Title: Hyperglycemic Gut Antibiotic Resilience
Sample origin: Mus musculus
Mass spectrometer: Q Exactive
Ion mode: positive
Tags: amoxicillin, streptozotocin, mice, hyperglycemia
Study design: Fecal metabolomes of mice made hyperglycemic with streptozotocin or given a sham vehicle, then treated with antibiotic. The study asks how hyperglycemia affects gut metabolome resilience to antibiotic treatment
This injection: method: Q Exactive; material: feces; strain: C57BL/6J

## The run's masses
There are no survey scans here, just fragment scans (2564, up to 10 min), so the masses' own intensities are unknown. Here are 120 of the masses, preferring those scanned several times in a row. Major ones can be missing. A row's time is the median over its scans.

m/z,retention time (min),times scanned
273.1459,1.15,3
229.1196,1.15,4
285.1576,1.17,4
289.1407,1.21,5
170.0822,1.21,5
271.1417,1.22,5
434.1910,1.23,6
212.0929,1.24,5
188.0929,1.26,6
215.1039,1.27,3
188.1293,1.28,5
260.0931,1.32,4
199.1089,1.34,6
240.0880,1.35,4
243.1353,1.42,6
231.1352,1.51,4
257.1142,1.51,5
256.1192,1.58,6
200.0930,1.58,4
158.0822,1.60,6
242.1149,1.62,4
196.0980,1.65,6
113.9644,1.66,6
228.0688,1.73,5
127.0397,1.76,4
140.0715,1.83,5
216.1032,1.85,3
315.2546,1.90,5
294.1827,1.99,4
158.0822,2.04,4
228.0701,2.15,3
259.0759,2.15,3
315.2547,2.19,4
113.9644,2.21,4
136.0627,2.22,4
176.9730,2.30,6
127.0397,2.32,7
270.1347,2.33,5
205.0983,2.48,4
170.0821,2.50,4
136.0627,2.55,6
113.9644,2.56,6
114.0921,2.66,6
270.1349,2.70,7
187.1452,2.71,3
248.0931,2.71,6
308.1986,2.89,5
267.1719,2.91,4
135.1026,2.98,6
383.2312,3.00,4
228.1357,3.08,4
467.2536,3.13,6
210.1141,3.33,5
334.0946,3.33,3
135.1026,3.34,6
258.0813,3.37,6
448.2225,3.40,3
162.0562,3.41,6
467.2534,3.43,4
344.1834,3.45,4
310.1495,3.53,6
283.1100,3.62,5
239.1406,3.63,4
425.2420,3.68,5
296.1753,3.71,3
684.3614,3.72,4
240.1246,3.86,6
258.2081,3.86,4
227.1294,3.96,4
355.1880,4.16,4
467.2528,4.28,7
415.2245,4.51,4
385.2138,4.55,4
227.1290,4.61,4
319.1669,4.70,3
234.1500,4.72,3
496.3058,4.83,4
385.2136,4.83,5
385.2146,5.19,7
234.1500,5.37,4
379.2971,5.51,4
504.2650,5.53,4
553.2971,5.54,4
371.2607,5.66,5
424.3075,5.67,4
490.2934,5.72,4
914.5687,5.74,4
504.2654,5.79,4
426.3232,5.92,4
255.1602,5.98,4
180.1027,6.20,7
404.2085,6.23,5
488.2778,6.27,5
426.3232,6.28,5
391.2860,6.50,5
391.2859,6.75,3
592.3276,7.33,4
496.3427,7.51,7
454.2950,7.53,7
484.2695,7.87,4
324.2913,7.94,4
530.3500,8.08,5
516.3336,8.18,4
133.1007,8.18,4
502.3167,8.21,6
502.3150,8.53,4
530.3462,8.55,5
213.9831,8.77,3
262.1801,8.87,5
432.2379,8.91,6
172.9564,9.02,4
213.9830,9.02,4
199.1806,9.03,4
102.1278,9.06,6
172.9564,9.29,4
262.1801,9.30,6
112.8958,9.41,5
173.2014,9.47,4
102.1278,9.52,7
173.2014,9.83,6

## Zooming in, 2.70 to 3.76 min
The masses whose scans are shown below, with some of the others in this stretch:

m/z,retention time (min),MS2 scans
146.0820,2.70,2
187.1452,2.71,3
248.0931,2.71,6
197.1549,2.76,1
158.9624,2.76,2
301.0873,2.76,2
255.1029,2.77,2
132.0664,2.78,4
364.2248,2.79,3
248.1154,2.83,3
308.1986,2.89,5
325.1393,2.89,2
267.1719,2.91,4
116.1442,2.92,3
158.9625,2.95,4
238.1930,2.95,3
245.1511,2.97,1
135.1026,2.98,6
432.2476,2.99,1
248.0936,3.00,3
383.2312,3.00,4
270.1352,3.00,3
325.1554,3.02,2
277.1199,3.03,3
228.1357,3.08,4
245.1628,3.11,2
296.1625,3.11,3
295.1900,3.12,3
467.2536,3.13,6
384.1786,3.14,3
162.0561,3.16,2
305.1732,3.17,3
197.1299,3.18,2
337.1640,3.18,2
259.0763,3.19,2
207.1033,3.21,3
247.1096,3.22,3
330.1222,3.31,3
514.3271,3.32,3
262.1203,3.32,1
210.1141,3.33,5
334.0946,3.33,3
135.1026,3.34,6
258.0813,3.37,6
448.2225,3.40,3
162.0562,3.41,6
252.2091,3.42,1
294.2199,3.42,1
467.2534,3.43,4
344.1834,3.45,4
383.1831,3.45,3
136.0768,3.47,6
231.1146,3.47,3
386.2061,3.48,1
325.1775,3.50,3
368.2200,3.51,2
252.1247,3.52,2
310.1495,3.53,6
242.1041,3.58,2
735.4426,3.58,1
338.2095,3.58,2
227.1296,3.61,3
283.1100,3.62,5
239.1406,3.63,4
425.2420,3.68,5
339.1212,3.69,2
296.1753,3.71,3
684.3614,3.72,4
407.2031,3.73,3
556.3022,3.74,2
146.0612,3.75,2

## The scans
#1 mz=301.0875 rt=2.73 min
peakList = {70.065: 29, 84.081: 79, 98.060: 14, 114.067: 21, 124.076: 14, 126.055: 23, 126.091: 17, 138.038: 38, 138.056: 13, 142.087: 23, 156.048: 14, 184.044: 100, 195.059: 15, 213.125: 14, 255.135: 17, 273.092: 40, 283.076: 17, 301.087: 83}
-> Candidate ion formulas, none certain: C12H17N2O5S+ 0.49. Precursor loses H2O to 283.076, CO to 273.092. By mass alone: 142.087 C7H12NO2+, 138.056 C7H8NO2+, 124.076 C7H10NO+, 98.060 C5H8NO+, 84.081 C5H10N+, 70.065 C4H8N+. Commonly read as 84.081 (lysine or pipecolate immonium), 70.065 (proline immonium), though other structures fit.

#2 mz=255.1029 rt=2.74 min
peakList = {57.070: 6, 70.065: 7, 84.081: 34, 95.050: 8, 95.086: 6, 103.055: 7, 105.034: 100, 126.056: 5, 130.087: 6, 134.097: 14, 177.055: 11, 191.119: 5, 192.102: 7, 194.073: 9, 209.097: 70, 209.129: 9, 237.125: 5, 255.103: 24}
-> Precursor loses CH2O2 to 209.097, C6H6 to 177.055. By mass alone: 134.097 C9H12N+, 130.087 C6H12NO2+, 103.055 C8H7+, 95.050 C6H7O+, 84.081 C5H10N+, 70.065 C4H8N+, 57.070 C4H9+. Commonly read as 84.081 (lysine or pipecolate immonium), though other structures fit.

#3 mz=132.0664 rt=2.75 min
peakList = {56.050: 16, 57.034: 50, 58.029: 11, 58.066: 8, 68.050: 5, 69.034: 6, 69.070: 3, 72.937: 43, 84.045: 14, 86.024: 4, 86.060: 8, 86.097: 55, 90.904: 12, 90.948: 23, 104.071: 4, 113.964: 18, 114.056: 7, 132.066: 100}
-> Likely formula C5H9NO3 ([M+H]+, ion C5H10NO3+).

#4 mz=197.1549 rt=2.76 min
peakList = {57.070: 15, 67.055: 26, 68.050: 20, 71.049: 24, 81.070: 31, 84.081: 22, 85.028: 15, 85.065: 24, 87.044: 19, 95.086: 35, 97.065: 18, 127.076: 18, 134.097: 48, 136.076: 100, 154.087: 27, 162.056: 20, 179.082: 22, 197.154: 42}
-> By mass alone: 97.065 C6H9O+, 95.086 C7H11+, 87.044 C4H7O2+, 85.065 C5H9O+, 85.028 C4H5O2+, 81.070 C6H9+, 71.049 C4H7O+, 67.055 C5H7+, 57.070 C4H9+.

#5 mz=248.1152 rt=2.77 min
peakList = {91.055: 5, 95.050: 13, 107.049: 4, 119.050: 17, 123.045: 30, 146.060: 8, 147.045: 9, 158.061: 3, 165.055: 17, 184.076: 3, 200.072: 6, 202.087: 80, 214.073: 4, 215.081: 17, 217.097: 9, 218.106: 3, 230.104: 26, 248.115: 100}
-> Precursor loses H2O to 230.104. By mass alone: 95.050 C6H7O+, 91.055 C7H7+.

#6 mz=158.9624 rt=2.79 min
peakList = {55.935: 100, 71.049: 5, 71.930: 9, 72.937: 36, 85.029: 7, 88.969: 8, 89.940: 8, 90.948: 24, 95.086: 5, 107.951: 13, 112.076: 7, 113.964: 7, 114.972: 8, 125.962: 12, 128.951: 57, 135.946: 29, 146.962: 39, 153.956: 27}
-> Reads as salt cluster ion. Estimated probability 0.80.

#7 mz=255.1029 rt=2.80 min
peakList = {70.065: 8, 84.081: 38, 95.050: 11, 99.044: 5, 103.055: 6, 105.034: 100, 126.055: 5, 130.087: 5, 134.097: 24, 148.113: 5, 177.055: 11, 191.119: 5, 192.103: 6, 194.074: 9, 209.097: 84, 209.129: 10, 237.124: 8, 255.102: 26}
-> Precursor loses CH2O2 to 209.097, C6H6 to 177.055. By mass alone: 148.113 C10H14N+, 134.097 C9H12N+, 103.055 C8H7+, 95.050 C6H7O+, 84.081 C5H10N+, 70.065 C4H8N+. Commonly read as 84.081 (lysine or pipecolate immonium), though other structures fit.

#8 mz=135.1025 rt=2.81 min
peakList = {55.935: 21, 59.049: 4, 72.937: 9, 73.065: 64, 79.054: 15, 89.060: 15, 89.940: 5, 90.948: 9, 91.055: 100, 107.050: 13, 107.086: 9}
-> The ion is C6H15O3+. May be an in-source fragment. Much of the strong signal is not assigned to this ion.

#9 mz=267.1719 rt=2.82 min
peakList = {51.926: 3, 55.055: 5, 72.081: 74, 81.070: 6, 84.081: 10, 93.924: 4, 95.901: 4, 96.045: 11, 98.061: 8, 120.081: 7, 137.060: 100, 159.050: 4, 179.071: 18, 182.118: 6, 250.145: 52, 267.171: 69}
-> [M+H]+ of C14H22N2O3, probably COc1cc(CCC(=O)NCCCCN)ccc1O. Estimated probability 0.75.
Candidates for C14H22N2O3 [M+H]+, with the chance of each: COc1cc(CCC(=O)NCCCCN)ccc1O 0.75; other 0.25
Annotated peaks: 55.055 C4H7+; 72.081 C4H10N+ from *CCCCN; 81.070 C6H9+ (C8H14N2O3 lost); 84.081 C5H10N+ (C9H13NO3 lost); 96.045 C5H6NO+ (C9H17NO2 lost); 98.061 C5H8NO+ (C9H15NO2 lost); 120.081 C8H10N+ (C6H13NO3 lost); 137.060 C8H9O2+ from *Cc1ccc(O)c(OC)c1; 179.071 C10H11O3+ from *C(=O)CCc1ccc(O)c(OC)c1; 182.118 C10H16NO2+ (C4H7NO lost); 250.145 C14H20NO3+ (NH3 lost); 267.171 precursor

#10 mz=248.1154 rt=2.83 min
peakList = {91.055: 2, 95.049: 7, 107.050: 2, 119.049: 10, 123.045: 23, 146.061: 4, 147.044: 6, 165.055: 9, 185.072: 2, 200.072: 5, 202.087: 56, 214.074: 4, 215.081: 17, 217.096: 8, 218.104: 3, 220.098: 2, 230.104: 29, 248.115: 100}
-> Best ion formula, uncertain: C10H18NO6+. This spectrum alone may not be enough to confirm it. Estimated probability 0.53.
Annotated peaks: 95.049 C6H7O+ (C4H11NO5 lost); 119.049 C8H7O+; 123.045 C7H7O2+; 146.061 C9H8NO+; 147.044 C9H7O2+; 165.055 C9H9O3+; 230.104 C10H16NO5+ (H2O lost); 248.115 precursor

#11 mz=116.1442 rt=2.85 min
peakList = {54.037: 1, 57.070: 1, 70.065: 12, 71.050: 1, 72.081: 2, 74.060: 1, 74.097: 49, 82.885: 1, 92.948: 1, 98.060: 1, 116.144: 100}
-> Likely formula C7H17N ([M+H]+, ion C7H18N+). Estimated probability 0.88.
Annotated peaks: 74.097 C4H12N+ (C3H6 lost); 116.144 precursor

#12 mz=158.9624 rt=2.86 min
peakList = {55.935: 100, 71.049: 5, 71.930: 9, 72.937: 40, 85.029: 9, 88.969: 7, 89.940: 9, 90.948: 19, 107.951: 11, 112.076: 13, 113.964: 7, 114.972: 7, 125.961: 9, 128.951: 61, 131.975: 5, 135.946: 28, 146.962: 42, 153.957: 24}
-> Reads as salt cluster ion. Estimated probability 0.80.

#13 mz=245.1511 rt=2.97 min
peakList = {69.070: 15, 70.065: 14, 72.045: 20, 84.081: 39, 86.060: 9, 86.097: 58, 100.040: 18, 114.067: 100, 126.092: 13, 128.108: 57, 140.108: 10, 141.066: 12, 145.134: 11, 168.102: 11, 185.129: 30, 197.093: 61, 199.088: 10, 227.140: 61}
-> Likely formula C11H20N2O4 ([M+H]+, ion C11H21N2O4+). Estimated probability 0.97.
Candidates for C11H20N2O4 [M+H]+, with the chance of each: CC(=O)NCCCCCNC(=O)CCC(=O)O (in silico) 0.22; other 0.78
Annotated peaks: 69.070 C5H9+ (C6H12N2O4 lost); 70.065 C4H8N+ (C7H13NO4 lost); 72.045 C3H6NO+ (C8H15NO3 lost); 84.081 C5H10N+ (C6H11NO4 lost); 86.060 C4H8NO+ (C7H13NO3 lost); 86.097 C5H12N+ (C6H9NO4 lost); 100.040 C4H6NO2+ (C7H15NO2 lost); 126.092 C7H12NO+ (C4H9NO3 lost); 128.108 C7H14NO+ (C4H7NO3 lost); 140.108 C8H14NO+ (C3H7NO3 lost); 141.066 C6H9N2O2+ (C5H12O2 lost); 145.134 C7H17N2O+ (C4H4O3 lost); 168.102 C9H14NO2+ (C2H7NO2 lost); 185.129 C9H17N2O2+ (C2H4O2 lost); 197.093 C9H13N2O3+; 227.140 C11H19N2O3+ (H2O lost)

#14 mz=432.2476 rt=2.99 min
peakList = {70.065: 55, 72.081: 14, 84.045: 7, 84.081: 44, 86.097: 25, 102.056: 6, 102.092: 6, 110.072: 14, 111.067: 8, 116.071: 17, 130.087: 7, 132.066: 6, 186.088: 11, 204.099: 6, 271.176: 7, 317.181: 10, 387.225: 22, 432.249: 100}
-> Candidate ion formulas, none certain: C18H34N5O7+ 0.17. Precursor loses CH3NO to 387.225. By mass alone: 132.066 C5H10NO3+, 130.087 C6H12NO2+, 116.071 C5H10NO2+, 111.067 C4H7N4+, 102.092 C5H12NO+, 102.056 C4H8NO2+, 86.097 C5H12N+, 84.081 C5H10N+, 84.045 C4H6NO+, 72.081 C4H10N+, 70.065 C4H8N+. Commonly read as 86.097 (leucine or isoleucine immonium), 84.081 (lysine or pipecolate immonium), 70.065 (proline immonium), though other structures fit.

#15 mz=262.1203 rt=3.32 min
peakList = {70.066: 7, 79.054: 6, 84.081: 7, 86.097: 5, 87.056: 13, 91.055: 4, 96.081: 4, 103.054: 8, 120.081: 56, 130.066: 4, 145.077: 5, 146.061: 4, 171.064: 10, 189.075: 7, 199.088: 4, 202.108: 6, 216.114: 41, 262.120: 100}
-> Likely formula C13H15N3O3 ([M+H]+, ion C13H16N3O3+). Estimated probability 0.85. Likely class: Carboxylic acids and derivatives.
Annotated peaks: 70.066 C4H8N+ (C9H8N2O3 lost); 79.054 C6H7+ (C7H9N3O3 lost); 84.081 C5H10N+ (C8H6N2O3 lost); 86.097 C5H12N+ (C8H4N2O3 lost); 87.056 C3H7N2O+ (C10H9NO2 lost); 91.055 C7H7+ (C6H9N3O3 lost); 96.081 C6H10N+ (C7H6N2O3 lost); 103.054 C8H7+ (C5H9N3O3 lost); 120.081 C8H10N+ (C5H6N2O3 lost); 130.066 C9H8N+ (C4H8N2O3 lost); 145.077 C9H9N2+ (C4H7NO3 lost); 146.061 C9H8NO+ (C4H8N2O2 lost); 171.064 C6H9N3O3+•; 199.088 C12H11N2O+ (CH5NO2 lost); 216.114 C12H14N3O+ (CH2O2 lost); 262.120 precursor

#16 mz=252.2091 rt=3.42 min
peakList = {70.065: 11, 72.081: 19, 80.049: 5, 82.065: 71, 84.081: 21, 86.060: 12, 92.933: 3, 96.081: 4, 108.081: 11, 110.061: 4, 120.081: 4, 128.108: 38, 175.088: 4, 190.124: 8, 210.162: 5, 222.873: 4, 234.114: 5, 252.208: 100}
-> Candidate ion formulas, none certain: C14H26N3O+ 0.20. By mass alone: 128.108 C7H14NO+, 120.081 C8H10N+, 110.061 C6H8NO+, 108.081 C7H10N+, 96.081 C6H10N+, 86.060 C4H8NO+, 84.081 C5H10N+, 82.065 C5H8N+, 72.081 C4H10N+, 70.065 C4H8N+. Commonly read as 84.081 (lysine or pipecolate immonium), 70.065 (proline immonium), though other structures fit.

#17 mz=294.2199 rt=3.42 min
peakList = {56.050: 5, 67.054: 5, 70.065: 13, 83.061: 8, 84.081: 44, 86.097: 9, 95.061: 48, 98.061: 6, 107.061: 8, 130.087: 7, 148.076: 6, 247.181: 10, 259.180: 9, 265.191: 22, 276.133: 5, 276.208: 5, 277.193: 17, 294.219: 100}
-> Candidate ion formulas, none certain: C16H28N3O2+ 0.81. If right, neutral C16H27N3O2, [M+H]+. Under C16H28N3O2+: peaks explained: 277.193 C16H25N2O2+, 276.208 C16H26N3O+, 265.191 C15H25N2O2+, 247.181 C15H23N2O+, 148.076 C9H10NO+, 130.087 C6H12NO2+, 107.061 C6H7N2+, 98.061 C5H8NO+, 95.061 C5H7N2+, 86.097 C5H12N+, 84.081 C5H10N+, 83.061 C4H7N2+, 70.065 C4H8N+, 67.054 C5H7+, 56.050 C3H6N+. Precursor loses NH3 to 277.193.

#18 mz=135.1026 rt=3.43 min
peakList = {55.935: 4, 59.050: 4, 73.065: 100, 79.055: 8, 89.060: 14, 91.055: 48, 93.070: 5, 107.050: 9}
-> [M+H]+ of C6H14O3, probably 2-(2-Ethoxyethoxy)ethanol, CCOCCOCCO. Estimated probability 0.79. Likely class: Organooxygen compounds.
Candidates for C6H14O3 [M+H]+, with the chance of each: 2-(2-Ethoxyethoxy)ethanol, CCOCCOCCO 0.79; other 0.21
Annotated peaks: 73.065 C4H9O+ from *CCOCC; 89.060 C4H9O2+ (C2H6O lost)

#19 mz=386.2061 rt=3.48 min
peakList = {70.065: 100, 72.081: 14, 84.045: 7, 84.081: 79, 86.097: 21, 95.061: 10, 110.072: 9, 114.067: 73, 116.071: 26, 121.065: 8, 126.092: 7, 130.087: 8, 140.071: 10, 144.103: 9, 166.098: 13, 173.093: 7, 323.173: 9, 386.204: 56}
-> Candidate ion formulas, none certain: C16H28N5O6+ 0.10. By mass alone: 173.093 C7H13N2O3+, 144.103 C7H14NO2+, 140.071 C7H10NO2+, 130.087 C6H12NO2+, 126.092 C7H12NO+, 116.071 C5H10NO2+, 110.072 C5H8N3+, 95.061 C5H7N2+, 86.097 C5H12N+, 84.081 C5H10N+, 84.045 C4H6NO+, 72.081 C4H10N+, 70.065 C4H8N+. Commonly read as 86.097 (leucine or isoleucine immonium), 84.081 (lysine or pipecolate immonium), 70.065 (proline immonium), though other structures fit.

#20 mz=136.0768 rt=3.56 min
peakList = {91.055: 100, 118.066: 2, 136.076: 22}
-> The ion is C8H10NO+. Estimated probability 0.96.
Annotated peaks: 91.055 C7H7+ (CH3NO lost); 136.076 precursor

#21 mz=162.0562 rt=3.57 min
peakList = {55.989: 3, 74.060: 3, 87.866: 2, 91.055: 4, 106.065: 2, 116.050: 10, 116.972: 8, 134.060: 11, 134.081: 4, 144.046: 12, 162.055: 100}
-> The ion is C9H8NO2+. Estimated probability 1.00. Likely class: Quinolines and derivatives.
Annotated peaks: 91.055 C7H7+ (C2HNO2 lost); 106.065 C7H8N+ (C2O2 lost); 116.050 C8H6N+ (CH2O2 lost); 134.060 C8H8NO+ (CO lost); 144.046 C9H6NO+ (H2O lost); 162.055 precursor

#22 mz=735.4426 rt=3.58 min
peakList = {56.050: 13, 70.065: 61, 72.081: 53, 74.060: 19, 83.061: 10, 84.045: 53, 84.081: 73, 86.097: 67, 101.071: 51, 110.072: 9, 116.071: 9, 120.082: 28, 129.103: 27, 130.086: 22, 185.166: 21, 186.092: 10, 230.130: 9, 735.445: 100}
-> By mass alone: 129.103 C6H13N2O+, 120.082 C8H10N+, 116.071 C5H10NO2+, 101.071 C4H9N2O+, 86.097 C5H12N+, 84.081 C5H10N+, 84.045 C4H6NO+, 83.061 C4H7N2+, 74.060 C3H8NO+, 72.081 C4H10N+, 70.065 C4H8N+, 56.050 C3H6N+. Commonly read as 120.082 (phenylalanine immonium), 86.097 (leucine or isoleucine immonium), 84.081 (lysine or pipecolate immonium), though other structures fit.

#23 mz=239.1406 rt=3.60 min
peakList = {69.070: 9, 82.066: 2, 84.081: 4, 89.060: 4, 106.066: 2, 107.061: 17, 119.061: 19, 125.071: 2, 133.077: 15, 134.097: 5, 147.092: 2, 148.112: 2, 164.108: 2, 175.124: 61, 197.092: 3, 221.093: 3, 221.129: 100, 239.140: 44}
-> The ion is C12H19N2O3+. Estimated probability 0.99.
Annotated peaks: 69.070 C5H9+ (C7H10N2O3 lost); 107.061 C6H7N2+ (C6H12O3 lost); 119.061 C7H7N2+ (C5H12O3 lost); 133.077 C8H9N2+ (C4H10O3 lost); 134.097 C9H12N+ (C3H7NO3 lost); 175.124 C11H15N2+ (CH2O2 + H2O lost); 221.129 C12H17N2O2+ (H2O lost); 239.140 precursor

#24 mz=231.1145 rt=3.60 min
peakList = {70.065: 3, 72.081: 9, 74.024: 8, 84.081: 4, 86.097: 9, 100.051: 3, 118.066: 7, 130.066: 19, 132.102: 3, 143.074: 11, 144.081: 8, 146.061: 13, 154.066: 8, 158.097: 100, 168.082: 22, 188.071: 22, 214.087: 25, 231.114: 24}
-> [M+H]+, C13H14N2O2, CC1NC(C(=O)O)Cc2c1[nH]c1ccccc21, Tetrahydroharman-3-carboxylic acid [level 2]. Compound class: Alkaloids and derivatives / Harmala alkaloids.
Annotated peaks: 118.066 C8H8N+ (C5H7NO2 lost); 130.066 C9H8N+ indolylmethyl (quinolinium); 143.074 C10H9N+•; 144.081 C10H10N+ (C3H5NO2 lost); 146.061 C9H8NO+ (C4H7NO lost); 154.066 C11H8N+ (C2H7NO2 lost); 158.097 C11H12N+ (C2H3NO2 lost); 168.082 C12H10N+ (CH5NO2 lost); 188.071 C11H10NO2+ (C2H5N lost); 214.087 C13H12NO2+ (NH3 lost); 231.114 precursor

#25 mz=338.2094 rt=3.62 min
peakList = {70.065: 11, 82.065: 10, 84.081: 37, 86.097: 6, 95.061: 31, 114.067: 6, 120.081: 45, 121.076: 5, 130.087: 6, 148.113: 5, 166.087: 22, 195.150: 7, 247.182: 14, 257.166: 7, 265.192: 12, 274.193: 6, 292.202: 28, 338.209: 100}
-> Best formula C17H27N3O4 as [M+H]+; not identified further.
Annotated peaks: 70.065 C4H8N+; 82.065 C5H8N+; 84.081 C5H10N+; 86.097 C5H12N+; 95.061 C5H7N2+; 114.067 C4H8N3O+; 120.081 C8H10N+; 121.076 C7H9N2+; 130.087 C6H12NO2+; 148.113 C10H14N+ (C7H14N2O4 lost); 166.087 C9H12NO2+ (C8H16N2O2 lost); 195.150 C11H19N2O+ (C6H9NO3 lost); 247.182 C15H23N2O+ (C2H5NO3 lost); 257.166 C16H21N2O+; 265.192 C15H25N2O2+ (C2H3NO2 lost); 274.193 C16H24N3O+ (CH2O2 + H2O lost); 292.202 C16H26N3O2+ (CH2O2 lost); 338.209 precursor

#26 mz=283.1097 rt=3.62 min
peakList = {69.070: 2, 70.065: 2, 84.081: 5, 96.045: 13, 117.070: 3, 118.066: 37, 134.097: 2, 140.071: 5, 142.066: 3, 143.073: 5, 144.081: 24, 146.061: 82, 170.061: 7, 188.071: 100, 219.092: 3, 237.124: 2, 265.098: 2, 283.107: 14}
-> The ion is C16H15N2O3+. Estimated probability 0.94.
Candidates for C16H15N2O3 [M]+, with the chance of each: O=C(O)C(Cc1c[nH]c2ccccc12)[n+]1cccc(O)c1 (in silico) 0.23; other 0.77
Annotated peaks: 96.045 C5H6NO+ (C11H9NO2 lost); 118.066 C8H8N+ (C8H7NO3 lost); 140.071 C7H10NO2+ (C9H5NO lost); 144.081 C10H10N+ (C6H5NO3 lost); 146.061 C9H8NO+ (C7H7NO2 lost); 170.061 C11H8NO+ (C5H7NO2 lost); 188.071 C11H10NO2+ (C5H5NO lost); 283.107 precursor

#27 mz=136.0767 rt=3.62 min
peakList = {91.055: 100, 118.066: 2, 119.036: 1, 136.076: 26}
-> The ion is C8H10NO+. Estimated probability 1.00. Likely class: Benzene and substituted derivatives.
Annotated peaks: 91.055 C7H7+ (CH3NO lost); 136.076 precursor

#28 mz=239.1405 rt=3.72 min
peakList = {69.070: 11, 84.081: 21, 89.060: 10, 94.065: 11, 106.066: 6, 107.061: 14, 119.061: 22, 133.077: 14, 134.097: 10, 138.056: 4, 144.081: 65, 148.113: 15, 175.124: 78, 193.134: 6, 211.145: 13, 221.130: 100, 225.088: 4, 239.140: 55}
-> Likely formula C12H18N2O3 ([M+H]+, ion C12H19N2O3+). Estimated probability 0.75. Likely class: Carboxylic acids and derivatives.
Annotated peaks: 69.070 C5H9+ (C7H10N2O3 lost); 84.081 C5H10N+ (C7H9NO3 lost); 94.065 C6H8N+ (C6H11NO3 lost); 106.066 C7H8N+ (C5H11NO3 lost); 107.061 C6H7N2+ (C6H12O3 lost); 119.061 C7H7N2+ (C5H12O3 lost); 133.077 C8H9N2+ (C4H10O3 lost); 134.097 C9H12N+ (C3H7NO3 lost); 138.056 C7H8NO2+ (C5H11NO lost); 144.081 C10H10N+; 148.113 C10H14N+ (C2H5NO3 lost); 175.124 C11H15N2+ (CH2O2 + H2O lost); 193.134 C11H17N2O+ (CH2O2 lost); 211.145 C11H19N2O2+ (CO lost); 221.130 C12H17N2O2+ (H2O lost); 239.140 precursor

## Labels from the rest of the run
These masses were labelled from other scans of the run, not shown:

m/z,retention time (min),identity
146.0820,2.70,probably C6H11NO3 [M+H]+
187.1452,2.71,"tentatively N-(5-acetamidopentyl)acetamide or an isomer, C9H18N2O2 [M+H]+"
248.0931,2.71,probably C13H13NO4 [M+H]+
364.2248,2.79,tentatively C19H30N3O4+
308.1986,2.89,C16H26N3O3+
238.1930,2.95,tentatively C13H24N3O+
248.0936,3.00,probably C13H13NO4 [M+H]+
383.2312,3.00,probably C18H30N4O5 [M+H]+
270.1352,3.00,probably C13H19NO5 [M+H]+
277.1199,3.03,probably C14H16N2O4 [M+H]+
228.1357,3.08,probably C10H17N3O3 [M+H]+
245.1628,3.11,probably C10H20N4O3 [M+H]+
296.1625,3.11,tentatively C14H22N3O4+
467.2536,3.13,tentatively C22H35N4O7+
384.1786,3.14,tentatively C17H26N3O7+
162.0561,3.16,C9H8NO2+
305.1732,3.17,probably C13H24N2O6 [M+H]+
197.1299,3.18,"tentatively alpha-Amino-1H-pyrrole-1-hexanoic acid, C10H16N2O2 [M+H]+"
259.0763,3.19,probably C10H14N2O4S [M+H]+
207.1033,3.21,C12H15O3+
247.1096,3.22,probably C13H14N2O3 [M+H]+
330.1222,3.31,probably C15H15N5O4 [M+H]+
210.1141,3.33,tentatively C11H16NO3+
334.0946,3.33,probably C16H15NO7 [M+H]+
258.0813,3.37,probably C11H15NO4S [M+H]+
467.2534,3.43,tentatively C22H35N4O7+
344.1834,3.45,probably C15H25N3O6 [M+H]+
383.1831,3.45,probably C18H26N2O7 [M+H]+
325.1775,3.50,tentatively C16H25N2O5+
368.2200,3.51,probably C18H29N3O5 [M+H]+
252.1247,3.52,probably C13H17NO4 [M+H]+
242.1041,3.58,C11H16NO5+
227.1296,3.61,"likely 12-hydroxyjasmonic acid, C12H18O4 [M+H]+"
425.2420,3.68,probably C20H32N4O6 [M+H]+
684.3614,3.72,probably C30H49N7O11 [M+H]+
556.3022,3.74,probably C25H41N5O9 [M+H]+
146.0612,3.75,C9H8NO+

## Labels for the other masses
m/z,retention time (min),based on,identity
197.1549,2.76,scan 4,unassigned
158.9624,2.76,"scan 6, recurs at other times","probably a salt cluster ion (perhaps background, or a peak's tail)"
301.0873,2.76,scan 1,unassigned
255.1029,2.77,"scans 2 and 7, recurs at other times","unassigned (perhaps background, or a peak's tail)"
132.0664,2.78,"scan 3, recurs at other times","probably C5H9NO3 [M+H]+ (perhaps background, or a peak's tail)"
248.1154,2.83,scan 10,tentatively C10H18NO6+
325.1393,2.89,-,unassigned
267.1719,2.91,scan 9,"likely COc1cc(CCC(=O)NCCCCN)ccc1O, C14H22N2O3 [M+H]+"
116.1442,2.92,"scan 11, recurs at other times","probably C7H17N [M+H]+ (perhaps background, or a peak's tail)"
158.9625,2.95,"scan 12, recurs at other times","probably a salt cluster ion (perhaps background, or a peak's tail)"
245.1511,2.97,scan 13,probably C11H20N2O4 [M+H]+
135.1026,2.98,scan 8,probably C6H15O3+ (the spectrum may be mixed)
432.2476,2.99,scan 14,unassigned
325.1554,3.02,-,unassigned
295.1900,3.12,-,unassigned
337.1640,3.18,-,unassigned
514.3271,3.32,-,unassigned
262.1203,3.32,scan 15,probably C13H15N3O3 [M+H]+
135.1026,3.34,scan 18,"likely 2-(2-Ethoxyethoxy)ethanol, C6H14O3 [M+H]+, usually a lab contaminant"
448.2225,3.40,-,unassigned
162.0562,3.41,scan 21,C9H8NO2+
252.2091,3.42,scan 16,unassigned
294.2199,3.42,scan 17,unassigned
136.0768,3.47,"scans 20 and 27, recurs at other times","C8H10NO+ (perhaps background, or a peak's tail)"
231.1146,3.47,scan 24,"putatively Tetrahydroharman-3-carboxylic acid, C13H14N2O2 [M+H]+"
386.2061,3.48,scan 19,unassigned
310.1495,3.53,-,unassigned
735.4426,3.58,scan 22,unassigned
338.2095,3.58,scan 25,probably C17H27N3O4 [M+H]+
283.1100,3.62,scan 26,C16H15N2O3+
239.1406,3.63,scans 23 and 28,probably C12H18N2O3 [M+H]+
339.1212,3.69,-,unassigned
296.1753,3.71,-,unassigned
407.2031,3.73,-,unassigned